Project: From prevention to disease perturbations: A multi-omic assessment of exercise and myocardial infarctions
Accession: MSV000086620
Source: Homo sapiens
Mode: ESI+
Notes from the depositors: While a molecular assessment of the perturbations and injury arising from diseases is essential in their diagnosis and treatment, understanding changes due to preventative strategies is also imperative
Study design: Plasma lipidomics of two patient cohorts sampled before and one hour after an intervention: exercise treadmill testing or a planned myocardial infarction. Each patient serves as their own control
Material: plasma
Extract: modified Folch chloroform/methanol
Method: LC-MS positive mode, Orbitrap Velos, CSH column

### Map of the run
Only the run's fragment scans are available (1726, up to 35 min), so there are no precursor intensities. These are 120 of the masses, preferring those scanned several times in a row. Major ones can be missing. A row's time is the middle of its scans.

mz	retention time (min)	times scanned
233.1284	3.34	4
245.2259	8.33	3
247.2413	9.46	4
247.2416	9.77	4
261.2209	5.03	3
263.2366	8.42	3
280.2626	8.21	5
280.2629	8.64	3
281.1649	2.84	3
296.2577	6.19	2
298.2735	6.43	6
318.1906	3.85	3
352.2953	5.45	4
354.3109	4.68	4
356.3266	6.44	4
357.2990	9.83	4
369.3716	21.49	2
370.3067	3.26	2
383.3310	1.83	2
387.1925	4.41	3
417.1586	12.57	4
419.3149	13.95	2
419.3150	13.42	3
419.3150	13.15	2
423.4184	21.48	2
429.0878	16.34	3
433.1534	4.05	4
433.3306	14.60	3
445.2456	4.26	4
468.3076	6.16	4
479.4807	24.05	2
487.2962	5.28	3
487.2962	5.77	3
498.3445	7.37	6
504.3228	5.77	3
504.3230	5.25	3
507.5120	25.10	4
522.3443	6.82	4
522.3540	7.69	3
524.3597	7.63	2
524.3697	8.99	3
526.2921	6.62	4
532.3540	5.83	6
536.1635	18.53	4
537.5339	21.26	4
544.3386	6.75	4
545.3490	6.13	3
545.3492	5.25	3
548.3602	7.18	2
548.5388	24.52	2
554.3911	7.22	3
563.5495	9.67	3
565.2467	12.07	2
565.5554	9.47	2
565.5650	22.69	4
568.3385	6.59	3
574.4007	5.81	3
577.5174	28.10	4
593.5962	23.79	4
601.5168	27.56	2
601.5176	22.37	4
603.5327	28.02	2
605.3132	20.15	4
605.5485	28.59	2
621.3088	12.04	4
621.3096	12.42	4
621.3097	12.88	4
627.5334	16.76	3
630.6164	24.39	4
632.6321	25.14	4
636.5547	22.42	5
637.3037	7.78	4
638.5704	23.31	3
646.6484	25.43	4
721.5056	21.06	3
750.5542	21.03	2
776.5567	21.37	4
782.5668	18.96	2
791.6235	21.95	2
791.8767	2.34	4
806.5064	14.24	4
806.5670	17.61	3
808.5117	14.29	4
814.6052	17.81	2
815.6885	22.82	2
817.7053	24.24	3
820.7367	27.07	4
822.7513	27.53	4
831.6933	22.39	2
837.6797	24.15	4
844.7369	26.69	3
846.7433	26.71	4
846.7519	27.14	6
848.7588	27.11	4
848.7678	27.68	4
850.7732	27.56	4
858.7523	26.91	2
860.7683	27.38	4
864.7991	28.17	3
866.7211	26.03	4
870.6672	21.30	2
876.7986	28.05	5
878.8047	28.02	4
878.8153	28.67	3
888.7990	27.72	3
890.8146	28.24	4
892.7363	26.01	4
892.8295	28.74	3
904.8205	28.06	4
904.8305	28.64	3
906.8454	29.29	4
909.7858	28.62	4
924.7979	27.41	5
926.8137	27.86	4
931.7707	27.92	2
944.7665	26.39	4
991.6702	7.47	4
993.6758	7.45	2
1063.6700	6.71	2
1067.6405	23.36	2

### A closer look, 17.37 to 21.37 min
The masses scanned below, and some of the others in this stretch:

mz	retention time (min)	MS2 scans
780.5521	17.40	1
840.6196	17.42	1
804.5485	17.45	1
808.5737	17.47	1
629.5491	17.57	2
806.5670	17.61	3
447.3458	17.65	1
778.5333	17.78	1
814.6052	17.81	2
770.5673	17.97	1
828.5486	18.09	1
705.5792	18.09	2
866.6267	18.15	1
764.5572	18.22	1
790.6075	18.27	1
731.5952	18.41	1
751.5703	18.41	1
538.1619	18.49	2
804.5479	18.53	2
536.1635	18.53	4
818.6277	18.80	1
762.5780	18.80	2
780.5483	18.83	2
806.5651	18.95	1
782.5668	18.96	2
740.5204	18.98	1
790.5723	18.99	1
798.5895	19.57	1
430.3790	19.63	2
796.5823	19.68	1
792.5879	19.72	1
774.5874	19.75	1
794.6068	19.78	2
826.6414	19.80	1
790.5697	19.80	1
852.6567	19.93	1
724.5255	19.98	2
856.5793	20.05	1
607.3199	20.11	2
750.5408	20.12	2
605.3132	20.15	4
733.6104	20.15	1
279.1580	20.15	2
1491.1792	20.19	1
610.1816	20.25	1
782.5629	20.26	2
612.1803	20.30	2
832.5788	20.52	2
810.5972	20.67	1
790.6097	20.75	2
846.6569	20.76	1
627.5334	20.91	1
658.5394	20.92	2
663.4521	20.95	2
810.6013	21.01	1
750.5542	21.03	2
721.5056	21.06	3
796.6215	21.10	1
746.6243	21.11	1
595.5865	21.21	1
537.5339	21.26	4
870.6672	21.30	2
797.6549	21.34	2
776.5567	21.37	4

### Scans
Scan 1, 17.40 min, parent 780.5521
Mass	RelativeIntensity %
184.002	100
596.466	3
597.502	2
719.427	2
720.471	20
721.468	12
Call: Probably PC 36:5, C44H78NO8P, as [M+H]+.
Peak assignments:
720.471 = C41H69O8P+•

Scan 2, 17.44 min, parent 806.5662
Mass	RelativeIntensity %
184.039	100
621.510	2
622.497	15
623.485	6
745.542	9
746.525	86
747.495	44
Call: Probably PC 38:6, C46H80NO8P, as [M+H]+.
Peak assignments:
184.039 = C11H6NO2+
746.525 = C44H75O7P+•
747.495 = C43H72O8P+ (C3H9N lost)

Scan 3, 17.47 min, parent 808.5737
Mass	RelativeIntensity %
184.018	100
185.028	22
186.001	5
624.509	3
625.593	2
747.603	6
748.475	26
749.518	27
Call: Tentative composition C46H81NO8P+. What was isolated is the M+2 isotope of that ion.

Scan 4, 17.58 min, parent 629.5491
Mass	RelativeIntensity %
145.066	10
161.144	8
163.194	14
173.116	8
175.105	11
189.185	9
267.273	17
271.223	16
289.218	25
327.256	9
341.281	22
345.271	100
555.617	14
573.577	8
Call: Tentative composition C41H73O4+. Some main peaks are unassigned, so the spectrum may be mixed.

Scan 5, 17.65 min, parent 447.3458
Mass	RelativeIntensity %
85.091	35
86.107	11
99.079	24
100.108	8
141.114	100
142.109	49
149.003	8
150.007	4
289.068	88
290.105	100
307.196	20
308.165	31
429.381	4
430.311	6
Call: Tentative composition C28H47O4+. This scan alone may not settle the call. Some main peaks are unassigned, so the spectrum may be mixed.

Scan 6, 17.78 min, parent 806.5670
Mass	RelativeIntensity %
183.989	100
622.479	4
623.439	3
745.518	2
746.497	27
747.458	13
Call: Tentative composition C46H81NO8P+. This scan alone may not settle the call.

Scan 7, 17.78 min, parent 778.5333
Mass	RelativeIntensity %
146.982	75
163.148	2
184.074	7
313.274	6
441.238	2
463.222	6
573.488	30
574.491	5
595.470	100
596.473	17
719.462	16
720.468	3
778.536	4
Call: Tentative composition C42H78NNaO8P+. Class: Glycerophospholipids.
Peak assignments:
146.982 = C2H5NaO4P+
313.274 = C19H37O3+
463.222 = C23H37NaO6P+
573.488 = C37H65O4+
719.462 = C39H69NaO8P+ (C3H9N lost)
778.536 = C42H78NNaO8P+ (precursor)

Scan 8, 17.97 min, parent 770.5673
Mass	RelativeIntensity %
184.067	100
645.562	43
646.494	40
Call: Tentative composition C43H81NO8P+. Some main peaks are unassigned, so the spectrum may be mixed.

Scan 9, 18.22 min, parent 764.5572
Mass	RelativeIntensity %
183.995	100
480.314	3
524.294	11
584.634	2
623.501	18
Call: Probably PC 36:4, C44H80NO8P, as [M+H-H2O]+.

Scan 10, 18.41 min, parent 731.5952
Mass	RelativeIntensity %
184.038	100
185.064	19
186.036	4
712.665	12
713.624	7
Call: Tentative composition C41H82N2O6P+. What was isolated is the M+2 isotope of that ion.

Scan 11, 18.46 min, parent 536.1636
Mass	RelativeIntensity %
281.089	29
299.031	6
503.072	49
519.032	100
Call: Reads as siloxane background ion. This scan alone may not settle the call.

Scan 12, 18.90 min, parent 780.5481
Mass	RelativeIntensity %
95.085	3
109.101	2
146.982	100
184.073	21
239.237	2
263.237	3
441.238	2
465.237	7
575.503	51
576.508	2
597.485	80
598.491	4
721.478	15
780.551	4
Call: Likely formula C42H80NO8P ([M+Na]+, ion C42H80NNaO8P+). Class: Glycerophospholipids.
Peak assignments:
146.982 = C2H5NaO4P+
465.237 = C23H39NaO6P+
721.478 = C39H71NaO8P+ (C3H9N lost)
780.551 = C42H80NNaO8P+ (precursor)

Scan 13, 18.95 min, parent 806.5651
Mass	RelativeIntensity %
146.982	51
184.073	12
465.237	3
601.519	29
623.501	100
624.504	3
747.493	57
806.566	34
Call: Probably PC 36:3, C44H82NO8P, as [M+Na]+.
Peak assignments:
146.982 = C2H5NaO4P+
747.493 = C41H73NaO8P+ (C3H9N lost)
806.566 = C44H82NNaO8P+ (precursor)

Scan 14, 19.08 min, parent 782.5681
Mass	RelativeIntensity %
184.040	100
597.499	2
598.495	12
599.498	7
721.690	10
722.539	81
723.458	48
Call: Tentative composition C44H81NO8P+. Some main peaks are unassigned, so the spectrum may be mixed.

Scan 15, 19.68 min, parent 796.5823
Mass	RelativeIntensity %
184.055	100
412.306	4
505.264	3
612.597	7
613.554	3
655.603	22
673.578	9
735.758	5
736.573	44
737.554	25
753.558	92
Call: Tentative composition C45H83NO8P+. This scan alone may not settle the call. Some main peaks are unassigned, so the spectrum may be mixed.

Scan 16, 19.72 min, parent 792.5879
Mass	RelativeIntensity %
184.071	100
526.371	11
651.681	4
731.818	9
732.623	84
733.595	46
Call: The ion is C46H83NO7P+. This scan alone may not settle the call.

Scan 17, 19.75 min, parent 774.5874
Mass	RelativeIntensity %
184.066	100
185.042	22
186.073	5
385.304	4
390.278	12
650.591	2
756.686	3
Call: Tentative composition C46H80NO8+. This scan alone may not settle the call. Some main peaks are unassigned, so the spectrum may be mixed.

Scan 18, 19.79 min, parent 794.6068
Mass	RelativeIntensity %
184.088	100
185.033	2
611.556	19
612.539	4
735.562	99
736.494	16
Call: Likely formula C46H84NO7P ([M+H]+, ion C46H85NO7P+). Class: Glycerophospholipids. This scan alone may not settle the call.
Peak assignments:
611.556 = C45H71+

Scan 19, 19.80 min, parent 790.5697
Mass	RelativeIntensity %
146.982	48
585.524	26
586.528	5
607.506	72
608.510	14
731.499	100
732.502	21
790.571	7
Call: Likely formula C44H82NO7P ([M+Na]+, ion C44H82NNaO7P+). Class: Glycerophospholipids.
Peak assignments:
146.982 = C2H5NaO4P+
731.499 = C41H73NaO7P+ (C3H9N lost)
790.571 = C44H82NNaO7P+ (precursor)

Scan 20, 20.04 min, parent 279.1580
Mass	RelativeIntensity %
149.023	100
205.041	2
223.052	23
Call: Likely formula C16H22O4 ([M+H]+, ion C16H23O4+). Class: Benzene and substituted derivatives.
Peak assignments:
149.023 = C8H5O3+ (C8H18O lost)
Ranked candidates for C16H22O4 [M+H]+:
Dibutyl phthalate, CCCCOC(=O)c1ccccc1C(=O)OCCCC, p=0.27
Diisobutyl phthalate, CC(C)COC(=O)c1ccccc1C(=O)OCC(C)C, p=0.06
Octyl hydrogen phthalate, CCCCCCCCOC(=O)c1ccccc1C(=O)O, p=0.05
something else, p=0.62

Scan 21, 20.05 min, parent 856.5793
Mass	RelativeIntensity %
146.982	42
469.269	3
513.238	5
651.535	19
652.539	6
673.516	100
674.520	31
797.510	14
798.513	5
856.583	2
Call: Tentatively the lipid PC 40:6 (C48H84NO8P, [M+Na]+).
Peak assignments:
146.982 = C2H5NaO4P+
513.238 = C27H39NaO6P+
797.510 = C45H75NaO8P+ (C3H9N lost)
856.583 = C48H84NNaO8P+ (precursor)

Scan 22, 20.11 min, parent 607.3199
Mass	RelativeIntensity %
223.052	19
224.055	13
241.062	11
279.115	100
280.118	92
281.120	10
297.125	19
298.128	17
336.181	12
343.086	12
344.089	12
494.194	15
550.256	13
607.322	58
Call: Tentative composition C33H51O6P2+. What was isolated is the M+2 isotope of that ion.

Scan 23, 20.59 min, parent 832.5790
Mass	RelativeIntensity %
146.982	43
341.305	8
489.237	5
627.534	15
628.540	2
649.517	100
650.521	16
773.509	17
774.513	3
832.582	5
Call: Tentatively the lipid PC 38:4 (C46H84NO8P, [M+Na]+).
Peak assignments:
146.982 = C2H5NaO4P+
341.305 = C21H41O3+
489.237 = C25H39NaO6P+
773.509 = C43H75NaO8P+ (C3H9N lost)
832.582 = C46H84NNaO8P+ (precursor)

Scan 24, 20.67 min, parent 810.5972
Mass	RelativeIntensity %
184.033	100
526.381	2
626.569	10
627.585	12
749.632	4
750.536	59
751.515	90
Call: Tentative composition C46H85NO8P+. This scan alone may not settle the call.

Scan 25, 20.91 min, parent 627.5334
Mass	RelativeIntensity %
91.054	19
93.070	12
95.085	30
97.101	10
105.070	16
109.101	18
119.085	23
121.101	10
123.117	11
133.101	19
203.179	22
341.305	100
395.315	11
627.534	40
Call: Tentative composition C41H71O4+.
Peak assignments:
91.054 = C7H7+
93.070 = C7H9+
95.085 = C7H11+
97.101 = C7H13+
105.070 = C8H9+
109.101 = C8H13+
119.085 = C9H11+
121.101 = C9H13+
123.117 = C9H15+
133.101 = C10H13+
203.179 = C15H23+
341.305 = C21H41O3+
395.315 = C24H43O4+
627.534 = C41H71O4+ (precursor)

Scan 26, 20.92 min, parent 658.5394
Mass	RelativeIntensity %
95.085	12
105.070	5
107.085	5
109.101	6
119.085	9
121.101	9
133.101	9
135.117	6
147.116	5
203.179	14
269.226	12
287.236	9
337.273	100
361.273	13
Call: Tentative composition C41H72NO5+.
Peak assignments:
95.085 = C7H11+
105.070 = C8H9+
107.085 = C8H11+
109.101 = C8H13+
119.085 = C9H11+
121.101 = C9H13+
133.101 = C10H13+
135.117 = C10H15+
147.116 = C11H15+
203.179 = C15H23+
269.226 = C20H29+
287.236 = C20H31O+
337.273 = C21H37O3+
361.273 = C23H37O3+

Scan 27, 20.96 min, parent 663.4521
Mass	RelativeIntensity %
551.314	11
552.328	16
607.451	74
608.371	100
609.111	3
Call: The ion is C42H64O4P+. This scan alone may not settle the call. Some main peaks are unassigned, so the spectrum may be mixed.

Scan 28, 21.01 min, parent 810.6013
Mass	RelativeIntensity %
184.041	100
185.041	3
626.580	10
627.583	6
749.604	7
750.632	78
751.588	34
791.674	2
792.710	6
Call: Tentative composition C46H85NO8P+. This scan alone may not settle the call.

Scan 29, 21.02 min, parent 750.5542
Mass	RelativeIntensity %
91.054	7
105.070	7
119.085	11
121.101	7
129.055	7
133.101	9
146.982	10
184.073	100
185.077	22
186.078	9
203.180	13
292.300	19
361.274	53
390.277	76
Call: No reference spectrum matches. No confident formula. Fragments with one fitting formula: 133.101 C10H13+, 129.055 C6H9O3+, 121.101 C9H13+, 119.085 C9H11+, 105.070 C8H9+, 91.054 C7H7+.

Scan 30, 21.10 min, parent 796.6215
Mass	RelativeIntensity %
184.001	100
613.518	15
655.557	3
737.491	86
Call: Tentatively the lipid PC 38:2 (C46H88NO8P, [M+H-H2O]+).
Peak assignments:
184.001 = C3H7NO6P+
613.518 = C40H69O4+

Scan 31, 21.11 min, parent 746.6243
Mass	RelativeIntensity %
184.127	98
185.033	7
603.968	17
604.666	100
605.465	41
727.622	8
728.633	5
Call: Tentative composition C42H86N2O6P+. What was isolated is the M+1 isotope of that ion.

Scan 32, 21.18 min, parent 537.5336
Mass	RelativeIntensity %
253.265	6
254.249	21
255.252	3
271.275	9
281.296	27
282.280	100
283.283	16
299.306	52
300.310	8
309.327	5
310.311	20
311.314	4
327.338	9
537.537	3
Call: [M+H]+ of C34H68N2O2; a weak lead is N-[2-(hexadecanoylamino)ethyl]hexadecanamide, CCCCCCCCCCCCCCCC(=O)NCCNC(=O)CCCCCCCCCCCCCCC or something close to it. Class: Fatty Acyls.
Peak assignments:
253.265 = C16H33N2+
254.249 = C16H32NO+
271.275 = C16H35N2O+
281.296 = C18H37N2+
282.280 = C18H36NO+
299.306 = C18H39N2O+
309.327 = C20H41N2+
310.311 = C20H40NO+
327.338 = C20H43N2O+
537.537 = C34H69N2O2+ (precursor)

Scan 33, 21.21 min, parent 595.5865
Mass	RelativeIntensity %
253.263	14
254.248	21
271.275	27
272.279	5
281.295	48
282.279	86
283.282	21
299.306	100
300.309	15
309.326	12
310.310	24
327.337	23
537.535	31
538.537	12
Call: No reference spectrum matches. Formula candidates: C36H75N4O2+ 0.16.

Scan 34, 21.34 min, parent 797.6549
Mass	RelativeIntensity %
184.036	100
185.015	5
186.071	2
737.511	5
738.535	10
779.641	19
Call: Lipid SM 41:3;O2 (C46H89N2O6P, [M+H]+); chains and positions are not fixed. This scan alone may not settle the call.
Peak assignments:
184.036 = C4H11NO5P+
779.641 = C46H88N2O5P+ (H2O lost)

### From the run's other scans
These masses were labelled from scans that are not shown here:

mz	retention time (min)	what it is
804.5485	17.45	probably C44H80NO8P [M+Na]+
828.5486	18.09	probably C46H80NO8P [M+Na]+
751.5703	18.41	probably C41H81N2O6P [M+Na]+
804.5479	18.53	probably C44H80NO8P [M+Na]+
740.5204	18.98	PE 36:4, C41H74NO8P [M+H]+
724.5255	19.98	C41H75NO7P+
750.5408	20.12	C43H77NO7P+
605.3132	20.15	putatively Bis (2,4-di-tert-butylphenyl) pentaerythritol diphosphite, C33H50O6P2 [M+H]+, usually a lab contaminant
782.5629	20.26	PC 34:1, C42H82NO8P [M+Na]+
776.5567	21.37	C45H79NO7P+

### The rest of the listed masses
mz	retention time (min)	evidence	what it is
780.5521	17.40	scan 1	likely PC 36:5, C44H78NO8P [M+H]+
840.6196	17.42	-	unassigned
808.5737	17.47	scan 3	perhaps an isotope peak of C46H81NO8P+
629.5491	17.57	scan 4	tentatively C41H73O4+ (the spectrum may be mixed)
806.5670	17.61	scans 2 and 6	likely PC 38:6, C46H80NO8P [M+H]+
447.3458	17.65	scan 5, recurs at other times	tentatively C28H47O4+ (the spectrum may be mixed) (perhaps background, or a peak's tail)
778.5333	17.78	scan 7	tentatively C42H78NNaO8P+
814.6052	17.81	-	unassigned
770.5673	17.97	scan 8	tentatively C43H81NO8P+ (the spectrum may be mixed)
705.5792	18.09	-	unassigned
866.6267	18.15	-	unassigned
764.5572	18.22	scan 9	likely PC 36:4, C44H80NO8P [M+H-H2O]+
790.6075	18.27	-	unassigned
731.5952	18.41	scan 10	perhaps an isotope peak of C41H82N2O6P+
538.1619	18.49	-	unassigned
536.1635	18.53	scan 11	probably a siloxane background ion
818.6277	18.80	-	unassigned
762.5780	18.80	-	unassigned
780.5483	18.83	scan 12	probably C42H80NO8P [M+Na]+
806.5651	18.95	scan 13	likely PC 36:3, C44H82NO8P [M+Na]+
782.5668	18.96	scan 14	tentatively C44H81NO8P+ (the spectrum may be mixed)
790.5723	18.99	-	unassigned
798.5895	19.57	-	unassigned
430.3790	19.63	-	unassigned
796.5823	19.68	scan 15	tentatively C45H83NO8P+ (the spectrum may be mixed)
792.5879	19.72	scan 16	probably C46H83NO7P+
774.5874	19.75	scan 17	tentatively C46H80NO8+ (the spectrum may be mixed)
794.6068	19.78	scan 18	probably C46H84NO7P [M+H]+
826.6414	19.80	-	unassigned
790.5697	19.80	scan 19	probably C44H82NO7P [M+Na]+
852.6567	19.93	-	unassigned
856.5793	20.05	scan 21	tentatively PC 40:6, C48H84NO8P [M+Na]+
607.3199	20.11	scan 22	perhaps an isotope peak of C33H51O6P2+
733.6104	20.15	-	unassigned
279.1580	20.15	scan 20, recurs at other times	probably C16H22O4 [M+H]+ (perhaps background, or a peak's tail)
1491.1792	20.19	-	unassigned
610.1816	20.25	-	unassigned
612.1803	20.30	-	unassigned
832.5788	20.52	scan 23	tentatively PC 38:4, C46H84NO8P [M+Na]+
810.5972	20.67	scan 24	tentatively C46H85NO8P+
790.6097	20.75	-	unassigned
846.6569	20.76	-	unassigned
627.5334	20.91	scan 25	tentatively C41H71O4+
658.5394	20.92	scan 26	tentatively C41H72NO5+
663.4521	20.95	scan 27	probably C42H64O4P+ (the spectrum may be mixed)
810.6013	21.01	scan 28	tentatively C46H85NO8P+
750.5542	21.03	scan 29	unassigned
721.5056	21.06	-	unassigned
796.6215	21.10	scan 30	tentatively PC 38:2, C46H88NO8P [M+H-H2O]+
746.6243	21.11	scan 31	perhaps an isotope peak of C42H86N2O6P+
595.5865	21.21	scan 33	unassigned
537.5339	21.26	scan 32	tentatively N-[2-(hexadecanoylamino)ethyl]hexadecanamide or an isomer, C34H68N2O2 [M+H]+, usually a lab contaminant
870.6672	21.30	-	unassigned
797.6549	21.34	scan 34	likely SM 41:3;O2, C46H89N2O6P [M+H]+